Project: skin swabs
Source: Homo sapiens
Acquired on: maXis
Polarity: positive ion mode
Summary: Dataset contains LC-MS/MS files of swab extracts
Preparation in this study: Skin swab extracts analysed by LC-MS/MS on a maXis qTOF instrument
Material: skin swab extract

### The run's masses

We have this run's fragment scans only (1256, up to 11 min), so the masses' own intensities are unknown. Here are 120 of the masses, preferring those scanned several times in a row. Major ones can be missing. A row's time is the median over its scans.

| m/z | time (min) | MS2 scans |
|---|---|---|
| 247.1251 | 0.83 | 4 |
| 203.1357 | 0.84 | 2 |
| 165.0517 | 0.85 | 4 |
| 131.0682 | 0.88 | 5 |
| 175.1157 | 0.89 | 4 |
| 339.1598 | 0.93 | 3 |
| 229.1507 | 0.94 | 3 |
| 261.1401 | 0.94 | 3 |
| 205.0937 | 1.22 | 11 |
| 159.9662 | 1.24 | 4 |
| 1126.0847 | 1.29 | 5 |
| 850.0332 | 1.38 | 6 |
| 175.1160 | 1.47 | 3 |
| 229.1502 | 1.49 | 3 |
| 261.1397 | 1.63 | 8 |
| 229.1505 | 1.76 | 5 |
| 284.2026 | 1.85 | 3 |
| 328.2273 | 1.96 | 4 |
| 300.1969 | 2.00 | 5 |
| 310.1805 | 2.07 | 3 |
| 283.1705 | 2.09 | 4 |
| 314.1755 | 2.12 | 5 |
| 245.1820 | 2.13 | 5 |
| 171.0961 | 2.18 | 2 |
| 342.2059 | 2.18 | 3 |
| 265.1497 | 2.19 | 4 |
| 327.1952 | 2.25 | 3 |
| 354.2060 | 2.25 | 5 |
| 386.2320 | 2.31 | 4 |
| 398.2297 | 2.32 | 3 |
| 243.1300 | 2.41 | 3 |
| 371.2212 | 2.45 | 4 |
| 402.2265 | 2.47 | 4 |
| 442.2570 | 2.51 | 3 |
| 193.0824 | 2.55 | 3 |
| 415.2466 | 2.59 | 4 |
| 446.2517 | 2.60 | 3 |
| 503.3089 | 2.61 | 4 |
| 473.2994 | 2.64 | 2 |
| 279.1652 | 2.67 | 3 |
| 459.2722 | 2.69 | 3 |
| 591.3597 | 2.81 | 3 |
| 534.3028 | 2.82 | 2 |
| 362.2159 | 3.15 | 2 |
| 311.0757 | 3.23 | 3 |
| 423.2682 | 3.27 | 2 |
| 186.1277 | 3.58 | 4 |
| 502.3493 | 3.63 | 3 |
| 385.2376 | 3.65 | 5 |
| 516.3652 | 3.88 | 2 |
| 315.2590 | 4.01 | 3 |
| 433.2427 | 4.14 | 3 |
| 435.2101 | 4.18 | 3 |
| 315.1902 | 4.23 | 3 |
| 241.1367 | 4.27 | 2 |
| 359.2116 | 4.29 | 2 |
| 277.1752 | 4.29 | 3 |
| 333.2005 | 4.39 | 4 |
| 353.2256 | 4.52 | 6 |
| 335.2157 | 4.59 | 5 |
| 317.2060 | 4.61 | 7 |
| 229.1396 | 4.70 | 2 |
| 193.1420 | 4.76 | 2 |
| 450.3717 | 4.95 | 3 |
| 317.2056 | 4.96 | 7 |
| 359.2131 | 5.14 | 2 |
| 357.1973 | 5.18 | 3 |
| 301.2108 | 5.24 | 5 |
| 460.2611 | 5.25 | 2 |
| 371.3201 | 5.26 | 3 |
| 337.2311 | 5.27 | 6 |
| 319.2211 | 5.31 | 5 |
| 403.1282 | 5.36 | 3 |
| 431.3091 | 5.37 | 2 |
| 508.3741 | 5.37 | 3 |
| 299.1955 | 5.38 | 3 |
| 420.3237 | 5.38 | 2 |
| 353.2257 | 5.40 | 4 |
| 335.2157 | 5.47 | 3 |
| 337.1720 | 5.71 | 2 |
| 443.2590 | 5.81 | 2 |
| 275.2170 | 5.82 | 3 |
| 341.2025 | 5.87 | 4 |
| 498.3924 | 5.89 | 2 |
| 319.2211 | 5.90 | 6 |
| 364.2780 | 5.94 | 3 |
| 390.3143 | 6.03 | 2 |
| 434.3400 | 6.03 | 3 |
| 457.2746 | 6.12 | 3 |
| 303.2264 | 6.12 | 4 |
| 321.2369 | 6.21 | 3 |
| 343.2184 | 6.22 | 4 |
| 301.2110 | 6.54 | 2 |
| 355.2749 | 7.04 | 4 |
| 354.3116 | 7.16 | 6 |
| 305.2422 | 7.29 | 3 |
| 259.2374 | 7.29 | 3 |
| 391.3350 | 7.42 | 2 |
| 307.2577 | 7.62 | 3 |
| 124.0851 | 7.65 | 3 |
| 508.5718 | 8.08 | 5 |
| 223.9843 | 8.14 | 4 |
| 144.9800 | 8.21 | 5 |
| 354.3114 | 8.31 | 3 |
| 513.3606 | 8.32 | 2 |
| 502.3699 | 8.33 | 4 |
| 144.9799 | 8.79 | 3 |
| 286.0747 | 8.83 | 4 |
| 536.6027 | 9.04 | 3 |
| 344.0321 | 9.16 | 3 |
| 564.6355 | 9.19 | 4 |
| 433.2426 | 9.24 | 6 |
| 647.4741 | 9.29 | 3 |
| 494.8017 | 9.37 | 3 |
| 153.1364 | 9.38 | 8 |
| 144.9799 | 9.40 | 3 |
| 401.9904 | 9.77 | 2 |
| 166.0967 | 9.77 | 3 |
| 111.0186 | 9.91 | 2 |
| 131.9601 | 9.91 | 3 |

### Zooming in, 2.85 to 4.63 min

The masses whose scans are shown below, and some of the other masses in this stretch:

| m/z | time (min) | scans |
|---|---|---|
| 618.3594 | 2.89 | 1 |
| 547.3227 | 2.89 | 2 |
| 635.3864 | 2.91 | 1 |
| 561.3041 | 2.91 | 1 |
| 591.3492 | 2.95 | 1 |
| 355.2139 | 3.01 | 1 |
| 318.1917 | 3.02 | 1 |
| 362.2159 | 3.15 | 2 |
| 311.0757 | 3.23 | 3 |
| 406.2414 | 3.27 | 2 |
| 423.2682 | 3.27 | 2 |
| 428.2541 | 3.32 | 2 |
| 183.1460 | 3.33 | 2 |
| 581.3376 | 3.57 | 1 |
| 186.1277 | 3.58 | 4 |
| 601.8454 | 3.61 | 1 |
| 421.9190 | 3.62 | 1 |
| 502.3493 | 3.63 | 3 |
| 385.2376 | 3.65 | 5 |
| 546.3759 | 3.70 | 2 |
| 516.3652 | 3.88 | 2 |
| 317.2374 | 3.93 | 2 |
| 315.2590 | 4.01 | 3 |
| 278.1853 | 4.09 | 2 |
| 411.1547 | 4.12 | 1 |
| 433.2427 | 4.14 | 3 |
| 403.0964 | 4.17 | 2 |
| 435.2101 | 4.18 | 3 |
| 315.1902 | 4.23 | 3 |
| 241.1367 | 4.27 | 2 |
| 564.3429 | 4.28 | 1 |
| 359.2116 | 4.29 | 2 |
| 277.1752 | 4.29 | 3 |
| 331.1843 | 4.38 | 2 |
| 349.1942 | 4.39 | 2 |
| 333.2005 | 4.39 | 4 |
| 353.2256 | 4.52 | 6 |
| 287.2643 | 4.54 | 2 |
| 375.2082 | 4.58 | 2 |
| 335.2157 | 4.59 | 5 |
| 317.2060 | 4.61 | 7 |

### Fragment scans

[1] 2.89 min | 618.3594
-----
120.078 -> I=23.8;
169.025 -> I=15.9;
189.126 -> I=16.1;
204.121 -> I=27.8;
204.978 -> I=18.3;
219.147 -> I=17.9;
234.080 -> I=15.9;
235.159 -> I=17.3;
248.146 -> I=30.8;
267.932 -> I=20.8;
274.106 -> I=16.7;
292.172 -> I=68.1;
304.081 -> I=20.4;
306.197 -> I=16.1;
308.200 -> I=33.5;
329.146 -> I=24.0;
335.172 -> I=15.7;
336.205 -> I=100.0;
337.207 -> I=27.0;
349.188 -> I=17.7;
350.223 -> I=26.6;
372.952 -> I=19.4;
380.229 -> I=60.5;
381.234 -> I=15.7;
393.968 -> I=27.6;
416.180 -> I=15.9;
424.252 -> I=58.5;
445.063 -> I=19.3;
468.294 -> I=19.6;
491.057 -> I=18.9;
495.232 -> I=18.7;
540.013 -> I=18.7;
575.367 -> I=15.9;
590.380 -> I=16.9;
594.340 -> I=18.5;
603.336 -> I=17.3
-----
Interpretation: Tentative formulas, best first: C27H57NO12P+ 0.19.

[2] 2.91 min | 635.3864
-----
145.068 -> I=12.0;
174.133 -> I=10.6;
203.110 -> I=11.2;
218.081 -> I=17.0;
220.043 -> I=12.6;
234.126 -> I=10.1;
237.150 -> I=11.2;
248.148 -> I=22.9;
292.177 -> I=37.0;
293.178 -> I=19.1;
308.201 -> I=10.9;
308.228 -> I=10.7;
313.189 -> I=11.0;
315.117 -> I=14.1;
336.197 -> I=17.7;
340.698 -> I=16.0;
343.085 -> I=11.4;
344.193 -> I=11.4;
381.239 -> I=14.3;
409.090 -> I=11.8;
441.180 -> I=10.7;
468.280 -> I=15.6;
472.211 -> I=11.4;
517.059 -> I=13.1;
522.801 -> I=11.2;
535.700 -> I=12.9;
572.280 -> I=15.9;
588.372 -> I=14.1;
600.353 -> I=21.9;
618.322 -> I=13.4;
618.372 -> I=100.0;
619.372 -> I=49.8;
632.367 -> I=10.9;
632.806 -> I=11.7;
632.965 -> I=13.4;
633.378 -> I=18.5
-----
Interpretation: Tentative composition C28H59O15+. This scan alone may not settle the call. Some main peaks are unassigned, so the spectrum may be mixed.

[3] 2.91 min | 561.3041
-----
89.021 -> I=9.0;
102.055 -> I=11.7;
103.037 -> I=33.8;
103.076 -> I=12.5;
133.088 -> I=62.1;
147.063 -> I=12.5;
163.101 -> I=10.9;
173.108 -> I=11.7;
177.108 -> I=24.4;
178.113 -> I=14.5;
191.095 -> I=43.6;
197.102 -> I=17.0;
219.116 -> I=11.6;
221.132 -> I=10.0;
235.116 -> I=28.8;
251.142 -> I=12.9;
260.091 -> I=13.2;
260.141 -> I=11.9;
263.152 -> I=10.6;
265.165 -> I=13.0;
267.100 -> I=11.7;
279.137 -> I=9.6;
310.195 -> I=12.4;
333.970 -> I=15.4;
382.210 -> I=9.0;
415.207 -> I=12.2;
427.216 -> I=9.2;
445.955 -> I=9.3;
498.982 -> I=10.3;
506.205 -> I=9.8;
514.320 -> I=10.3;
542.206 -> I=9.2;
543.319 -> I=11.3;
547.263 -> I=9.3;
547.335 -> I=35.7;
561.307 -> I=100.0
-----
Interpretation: Low-mass fragments fit 103.037 C4H7O3+, 102.055 C4H8NO2+.

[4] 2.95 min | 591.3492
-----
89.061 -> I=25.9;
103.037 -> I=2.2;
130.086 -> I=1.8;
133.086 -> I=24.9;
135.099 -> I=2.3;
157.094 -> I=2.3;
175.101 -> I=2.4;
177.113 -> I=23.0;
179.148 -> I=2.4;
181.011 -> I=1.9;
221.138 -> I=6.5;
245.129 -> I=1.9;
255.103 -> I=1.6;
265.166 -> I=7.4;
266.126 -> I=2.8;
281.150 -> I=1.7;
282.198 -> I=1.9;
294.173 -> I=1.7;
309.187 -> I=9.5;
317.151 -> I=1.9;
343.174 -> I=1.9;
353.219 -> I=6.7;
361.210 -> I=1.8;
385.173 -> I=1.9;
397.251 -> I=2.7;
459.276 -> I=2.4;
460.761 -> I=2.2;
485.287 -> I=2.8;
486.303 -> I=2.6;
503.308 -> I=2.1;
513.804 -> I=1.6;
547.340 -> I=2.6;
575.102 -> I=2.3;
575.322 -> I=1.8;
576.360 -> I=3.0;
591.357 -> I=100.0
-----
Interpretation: Low-mass fragments fit 103.037 C4H7O3+, 89.061 C4H9O2+. Commonly read as 89.061 (polyethylene glycol unit), though other structures fit.

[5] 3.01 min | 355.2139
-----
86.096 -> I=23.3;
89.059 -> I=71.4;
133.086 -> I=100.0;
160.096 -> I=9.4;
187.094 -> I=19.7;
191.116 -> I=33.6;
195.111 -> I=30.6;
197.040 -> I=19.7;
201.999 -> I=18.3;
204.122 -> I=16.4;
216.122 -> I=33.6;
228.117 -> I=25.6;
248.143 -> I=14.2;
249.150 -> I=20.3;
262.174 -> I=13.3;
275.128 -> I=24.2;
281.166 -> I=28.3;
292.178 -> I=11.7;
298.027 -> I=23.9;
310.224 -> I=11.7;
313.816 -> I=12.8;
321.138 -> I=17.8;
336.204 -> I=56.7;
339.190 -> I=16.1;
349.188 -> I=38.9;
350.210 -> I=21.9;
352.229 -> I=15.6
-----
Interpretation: Low-mass fragments fit 89.059 C4H9O2+, 86.096 C5H12N+. Commonly read as 89.059 (polyethylene glycol unit), 86.096 (leucine or isoleucine immonium), though other structures fit.

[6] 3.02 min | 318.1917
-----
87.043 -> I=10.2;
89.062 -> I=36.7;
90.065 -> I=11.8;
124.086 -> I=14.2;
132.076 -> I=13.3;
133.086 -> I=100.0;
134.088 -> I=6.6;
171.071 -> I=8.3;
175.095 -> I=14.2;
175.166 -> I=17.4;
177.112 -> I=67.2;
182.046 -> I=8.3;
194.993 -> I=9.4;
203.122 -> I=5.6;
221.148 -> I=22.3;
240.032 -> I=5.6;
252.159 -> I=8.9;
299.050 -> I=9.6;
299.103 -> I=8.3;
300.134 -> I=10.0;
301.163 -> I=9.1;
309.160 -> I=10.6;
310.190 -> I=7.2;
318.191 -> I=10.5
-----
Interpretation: Low-mass fragments fit 89.062 C4H9O2+, 87.043 C4H7O2+. Commonly read as 89.062 (polyethylene glycol unit), though other structures fit.

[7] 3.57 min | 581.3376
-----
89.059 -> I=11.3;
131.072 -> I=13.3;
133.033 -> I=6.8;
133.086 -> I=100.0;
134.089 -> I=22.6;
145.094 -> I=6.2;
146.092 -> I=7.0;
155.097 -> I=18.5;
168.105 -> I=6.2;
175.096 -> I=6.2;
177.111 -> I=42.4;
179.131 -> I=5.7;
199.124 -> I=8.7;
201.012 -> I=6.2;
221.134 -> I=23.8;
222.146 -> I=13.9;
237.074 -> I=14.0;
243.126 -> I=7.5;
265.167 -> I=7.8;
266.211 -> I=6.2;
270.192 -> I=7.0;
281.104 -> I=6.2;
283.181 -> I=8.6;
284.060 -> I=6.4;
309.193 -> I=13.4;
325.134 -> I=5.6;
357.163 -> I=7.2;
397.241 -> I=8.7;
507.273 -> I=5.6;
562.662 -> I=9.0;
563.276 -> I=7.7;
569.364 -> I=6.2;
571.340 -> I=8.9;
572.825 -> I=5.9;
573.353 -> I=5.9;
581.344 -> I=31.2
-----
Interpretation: Tentative composition C26H54NaO10S+. This spectrum alone may not be enough to confirm it. Estimated probability 0.62.
Possible structures for C26H54O10S [M+Na]+ (probability):
CCCCCCCCCCCCCCOCCOCCOCCOCCOCCOCCOS(=O)(=O)O 0.35
none of these 0.65
Assigned peaks:
m/z 89.059 C4H9O2+
m/z 133.033 C5H9O2S+
m/z 133.086 C6H13O3+
m/z 175.096 C8H15O4+
m/z 177.111 C8H17O4+
m/z 265.167 C12H25O6+
m/z 309.193 C14H29O7+
m/z 325.134 C13H25O7S+
m/z 397.241 C18H37O9+

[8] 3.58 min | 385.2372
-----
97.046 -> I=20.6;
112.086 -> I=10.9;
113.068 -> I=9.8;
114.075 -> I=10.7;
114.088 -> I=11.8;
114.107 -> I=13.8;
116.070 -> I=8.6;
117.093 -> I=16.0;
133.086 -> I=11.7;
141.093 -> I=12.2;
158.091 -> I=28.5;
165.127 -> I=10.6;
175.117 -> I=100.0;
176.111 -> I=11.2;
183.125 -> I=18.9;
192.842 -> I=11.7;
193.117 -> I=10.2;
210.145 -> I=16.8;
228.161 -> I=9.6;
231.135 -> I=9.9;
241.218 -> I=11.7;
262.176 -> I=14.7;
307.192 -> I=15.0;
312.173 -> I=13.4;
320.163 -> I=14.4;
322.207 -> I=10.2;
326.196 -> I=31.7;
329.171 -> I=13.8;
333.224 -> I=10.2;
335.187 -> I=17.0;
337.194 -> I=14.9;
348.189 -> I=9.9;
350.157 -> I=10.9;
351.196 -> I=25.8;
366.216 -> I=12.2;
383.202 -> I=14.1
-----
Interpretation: Mass differences fit C6H6 to 307.192. Low-mass fragments fit 117.093 C6H13O2+, 116.070 C5H10NO2+.

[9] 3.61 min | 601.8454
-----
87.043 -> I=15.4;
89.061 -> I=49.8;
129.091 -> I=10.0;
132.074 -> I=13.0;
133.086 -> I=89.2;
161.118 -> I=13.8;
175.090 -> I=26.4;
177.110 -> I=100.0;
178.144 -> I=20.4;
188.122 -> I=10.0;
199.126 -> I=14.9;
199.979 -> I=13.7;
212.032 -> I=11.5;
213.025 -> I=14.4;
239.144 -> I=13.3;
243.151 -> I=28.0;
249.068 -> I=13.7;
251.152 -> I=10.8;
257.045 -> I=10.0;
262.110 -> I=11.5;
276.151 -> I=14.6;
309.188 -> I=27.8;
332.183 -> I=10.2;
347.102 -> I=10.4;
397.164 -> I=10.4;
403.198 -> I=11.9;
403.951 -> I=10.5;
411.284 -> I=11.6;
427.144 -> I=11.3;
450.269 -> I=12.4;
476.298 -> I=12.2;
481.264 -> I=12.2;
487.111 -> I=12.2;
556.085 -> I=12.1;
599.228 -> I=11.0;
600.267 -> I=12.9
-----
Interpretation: Low-mass fragments fit 89.061 C4H9O2+, 87.043 C4H7O2+. Commonly read as 89.061 (polyethylene glycol unit), though other structures fit.

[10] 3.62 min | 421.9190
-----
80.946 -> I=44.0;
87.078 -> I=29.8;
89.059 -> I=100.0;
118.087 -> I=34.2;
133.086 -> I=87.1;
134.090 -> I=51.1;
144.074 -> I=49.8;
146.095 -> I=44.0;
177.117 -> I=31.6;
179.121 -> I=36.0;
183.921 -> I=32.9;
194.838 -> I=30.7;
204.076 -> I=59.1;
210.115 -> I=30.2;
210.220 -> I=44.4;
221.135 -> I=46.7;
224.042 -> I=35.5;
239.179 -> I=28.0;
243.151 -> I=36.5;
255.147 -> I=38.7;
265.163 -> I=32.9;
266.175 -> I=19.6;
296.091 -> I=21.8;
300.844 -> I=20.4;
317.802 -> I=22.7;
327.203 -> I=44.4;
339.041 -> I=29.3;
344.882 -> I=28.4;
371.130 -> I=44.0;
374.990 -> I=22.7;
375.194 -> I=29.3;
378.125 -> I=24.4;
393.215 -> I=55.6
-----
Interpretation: Tentative formulas, best first: C10H14BrKN3O4S2+ 0.27. Low-mass fragments fit 118.087 C5H12NO2+, 89.059 C4H9O2+. Commonly read as 89.059 (polyethylene glycol unit), though other structures fit.

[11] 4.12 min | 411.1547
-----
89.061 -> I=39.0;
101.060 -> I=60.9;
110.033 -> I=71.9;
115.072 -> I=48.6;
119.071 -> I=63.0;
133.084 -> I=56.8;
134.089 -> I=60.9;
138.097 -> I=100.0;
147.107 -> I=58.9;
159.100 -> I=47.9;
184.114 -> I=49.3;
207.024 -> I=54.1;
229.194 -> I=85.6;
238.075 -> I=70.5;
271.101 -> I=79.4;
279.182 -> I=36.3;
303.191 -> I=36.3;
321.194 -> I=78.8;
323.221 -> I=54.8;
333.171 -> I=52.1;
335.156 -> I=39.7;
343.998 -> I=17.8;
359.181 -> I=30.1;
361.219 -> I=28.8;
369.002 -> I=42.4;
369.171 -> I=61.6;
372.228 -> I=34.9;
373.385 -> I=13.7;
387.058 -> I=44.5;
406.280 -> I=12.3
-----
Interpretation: Low-mass fragments fit 110.033 C4H4N3O+, 89.061 C4H9O2+. Commonly read as 89.061 (polyethylene glycol unit), though other structures fit.

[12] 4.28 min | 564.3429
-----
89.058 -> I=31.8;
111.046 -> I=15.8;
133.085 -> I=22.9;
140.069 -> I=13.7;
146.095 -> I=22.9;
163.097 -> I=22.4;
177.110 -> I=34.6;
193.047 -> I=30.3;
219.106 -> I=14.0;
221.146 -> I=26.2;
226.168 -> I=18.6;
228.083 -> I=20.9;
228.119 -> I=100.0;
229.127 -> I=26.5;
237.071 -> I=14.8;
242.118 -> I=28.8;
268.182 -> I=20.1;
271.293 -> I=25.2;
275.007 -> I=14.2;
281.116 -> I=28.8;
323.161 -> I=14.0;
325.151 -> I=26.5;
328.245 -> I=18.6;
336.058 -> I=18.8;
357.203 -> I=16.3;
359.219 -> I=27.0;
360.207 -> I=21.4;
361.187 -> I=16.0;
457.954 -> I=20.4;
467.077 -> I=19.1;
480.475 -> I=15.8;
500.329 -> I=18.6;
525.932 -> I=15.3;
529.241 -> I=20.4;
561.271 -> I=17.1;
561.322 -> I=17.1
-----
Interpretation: Mass differences fit CH2O2 + H2O to 500.329. Low-mass fragments fit 89.058 C4H9O2+. Commonly read as 89.058 (polyethylene glycol unit), though other structures fit.

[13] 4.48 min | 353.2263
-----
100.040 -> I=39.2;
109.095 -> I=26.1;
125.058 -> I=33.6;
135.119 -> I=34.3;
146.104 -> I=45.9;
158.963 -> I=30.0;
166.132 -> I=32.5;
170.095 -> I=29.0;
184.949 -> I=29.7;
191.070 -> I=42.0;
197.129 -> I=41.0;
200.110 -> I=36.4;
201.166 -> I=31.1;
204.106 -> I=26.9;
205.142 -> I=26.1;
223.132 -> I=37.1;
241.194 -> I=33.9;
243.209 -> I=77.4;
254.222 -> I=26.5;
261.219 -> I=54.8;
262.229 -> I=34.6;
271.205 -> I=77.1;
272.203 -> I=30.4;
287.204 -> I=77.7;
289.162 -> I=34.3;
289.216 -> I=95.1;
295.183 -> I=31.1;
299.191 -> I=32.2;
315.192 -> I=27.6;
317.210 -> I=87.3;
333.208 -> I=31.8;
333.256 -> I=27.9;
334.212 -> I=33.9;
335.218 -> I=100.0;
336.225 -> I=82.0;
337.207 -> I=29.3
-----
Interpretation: Tentative composition C20H31O5+. What was isolated is the M+2 isotope of that ion.

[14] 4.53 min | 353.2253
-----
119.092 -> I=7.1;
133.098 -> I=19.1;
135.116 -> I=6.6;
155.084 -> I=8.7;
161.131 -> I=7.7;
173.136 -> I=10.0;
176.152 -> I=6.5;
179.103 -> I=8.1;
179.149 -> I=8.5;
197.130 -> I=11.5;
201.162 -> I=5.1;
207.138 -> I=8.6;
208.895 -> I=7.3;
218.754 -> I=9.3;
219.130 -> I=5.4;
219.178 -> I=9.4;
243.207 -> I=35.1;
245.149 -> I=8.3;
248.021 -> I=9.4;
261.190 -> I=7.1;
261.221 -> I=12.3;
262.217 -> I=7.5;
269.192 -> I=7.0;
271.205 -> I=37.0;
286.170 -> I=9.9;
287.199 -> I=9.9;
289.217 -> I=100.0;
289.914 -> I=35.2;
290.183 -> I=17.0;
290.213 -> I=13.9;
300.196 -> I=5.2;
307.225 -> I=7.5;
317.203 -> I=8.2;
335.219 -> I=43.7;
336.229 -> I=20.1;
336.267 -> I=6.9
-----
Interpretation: Tentative composition C20H31O5+. What was isolated is the M+2 isotope of that ion.

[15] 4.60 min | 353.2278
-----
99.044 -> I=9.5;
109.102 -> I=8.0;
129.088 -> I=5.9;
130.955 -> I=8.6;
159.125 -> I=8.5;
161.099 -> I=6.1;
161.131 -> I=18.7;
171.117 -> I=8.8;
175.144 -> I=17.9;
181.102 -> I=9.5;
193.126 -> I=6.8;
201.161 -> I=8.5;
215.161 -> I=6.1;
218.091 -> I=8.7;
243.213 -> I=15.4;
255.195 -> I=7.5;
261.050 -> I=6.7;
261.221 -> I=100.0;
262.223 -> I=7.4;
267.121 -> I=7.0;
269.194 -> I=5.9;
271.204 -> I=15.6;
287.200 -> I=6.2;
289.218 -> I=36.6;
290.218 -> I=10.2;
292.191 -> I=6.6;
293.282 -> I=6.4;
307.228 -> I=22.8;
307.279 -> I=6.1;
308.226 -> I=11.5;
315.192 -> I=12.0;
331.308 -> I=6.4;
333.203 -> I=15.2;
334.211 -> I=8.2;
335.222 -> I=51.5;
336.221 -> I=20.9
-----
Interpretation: Composition C20H33O5+; not identified further. This scan alone may not settle the call. Estimated probability 0.91.
Assigned peaks:
m/z 99.044 C5H7O2+
m/z 109.102 C8H13+
m/z 161.131 C12H17+
m/z 171.117 C13H15+
m/z 181.102 C14H13+
m/z 243.213 C18H27+
m/z 255.195 C15H27O3+ loss of C5H6O2
m/z 261.221 C18H29O+ loss of C2H4O4
m/z 267.121 C14H19O5+ loss of C6H14
m/z 271.204 C19H27O+
m/z 287.200 C19H27O2+
m/z 289.218 C19H29O2+ loss of CH2O2 + H2O
m/z 307.228 C19H31O3+ loss of CH2O2
m/z 335.222 C20H31O4+ loss of H2O

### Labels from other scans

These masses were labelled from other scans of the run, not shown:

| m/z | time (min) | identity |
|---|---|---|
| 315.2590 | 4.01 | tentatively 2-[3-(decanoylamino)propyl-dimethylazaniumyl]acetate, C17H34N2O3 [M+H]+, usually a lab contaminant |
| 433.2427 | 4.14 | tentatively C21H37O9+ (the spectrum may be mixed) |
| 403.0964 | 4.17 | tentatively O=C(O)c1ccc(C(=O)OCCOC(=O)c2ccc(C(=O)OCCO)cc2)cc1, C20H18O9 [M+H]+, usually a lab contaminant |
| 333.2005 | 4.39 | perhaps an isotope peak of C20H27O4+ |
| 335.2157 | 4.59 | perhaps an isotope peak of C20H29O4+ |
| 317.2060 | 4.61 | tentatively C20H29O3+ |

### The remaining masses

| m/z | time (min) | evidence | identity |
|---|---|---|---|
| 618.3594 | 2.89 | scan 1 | unknown |
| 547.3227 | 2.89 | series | probably an ethoxylated polymer, one of a series with steps of C2H4O |
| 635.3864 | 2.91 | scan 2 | tentatively C28H59O15+ (the spectrum may be mixed), in a PEG-type series, so probably a contaminant |
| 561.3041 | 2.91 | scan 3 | unknown |
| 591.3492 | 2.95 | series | probably an ethoxylated polymer, one of a series with steps of C2H4O |
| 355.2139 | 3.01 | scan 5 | unknown |
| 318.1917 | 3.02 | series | probably an ethoxylated polymer, one of a series with steps of C2H4O |
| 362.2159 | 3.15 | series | probably an ethoxylated polymer, one of a series with steps of C2H4O |
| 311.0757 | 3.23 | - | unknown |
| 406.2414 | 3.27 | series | probably an ethoxylated polymer, one of a series with steps of C2H4O |
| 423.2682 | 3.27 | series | probably an ethoxylated polymer, one of a series with steps of C2H4O |
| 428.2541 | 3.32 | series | probably an ethoxylated polymer, one of a series with steps of C2H4O |
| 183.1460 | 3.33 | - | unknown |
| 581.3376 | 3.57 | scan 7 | tentatively C26H54NaO10S+ |
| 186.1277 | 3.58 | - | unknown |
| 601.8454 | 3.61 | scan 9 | unknown |
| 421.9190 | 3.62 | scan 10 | unknown |
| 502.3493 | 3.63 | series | probably an ethoxylated polymer, one of a series with steps of C2H4O |
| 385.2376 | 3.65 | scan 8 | unknown |
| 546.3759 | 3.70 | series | probably an ethoxylated polymer, one of a series with steps of C2H4O |
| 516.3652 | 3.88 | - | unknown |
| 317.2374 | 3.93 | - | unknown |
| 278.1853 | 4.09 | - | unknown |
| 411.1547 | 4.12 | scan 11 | unknown |
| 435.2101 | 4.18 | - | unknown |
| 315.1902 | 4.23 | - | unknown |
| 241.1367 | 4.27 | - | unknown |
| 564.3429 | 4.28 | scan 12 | unknown |
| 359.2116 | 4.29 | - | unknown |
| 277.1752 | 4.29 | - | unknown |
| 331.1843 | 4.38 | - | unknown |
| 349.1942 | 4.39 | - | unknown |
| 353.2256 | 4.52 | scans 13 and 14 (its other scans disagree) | perhaps an isotope peak of C20H31O5+ |
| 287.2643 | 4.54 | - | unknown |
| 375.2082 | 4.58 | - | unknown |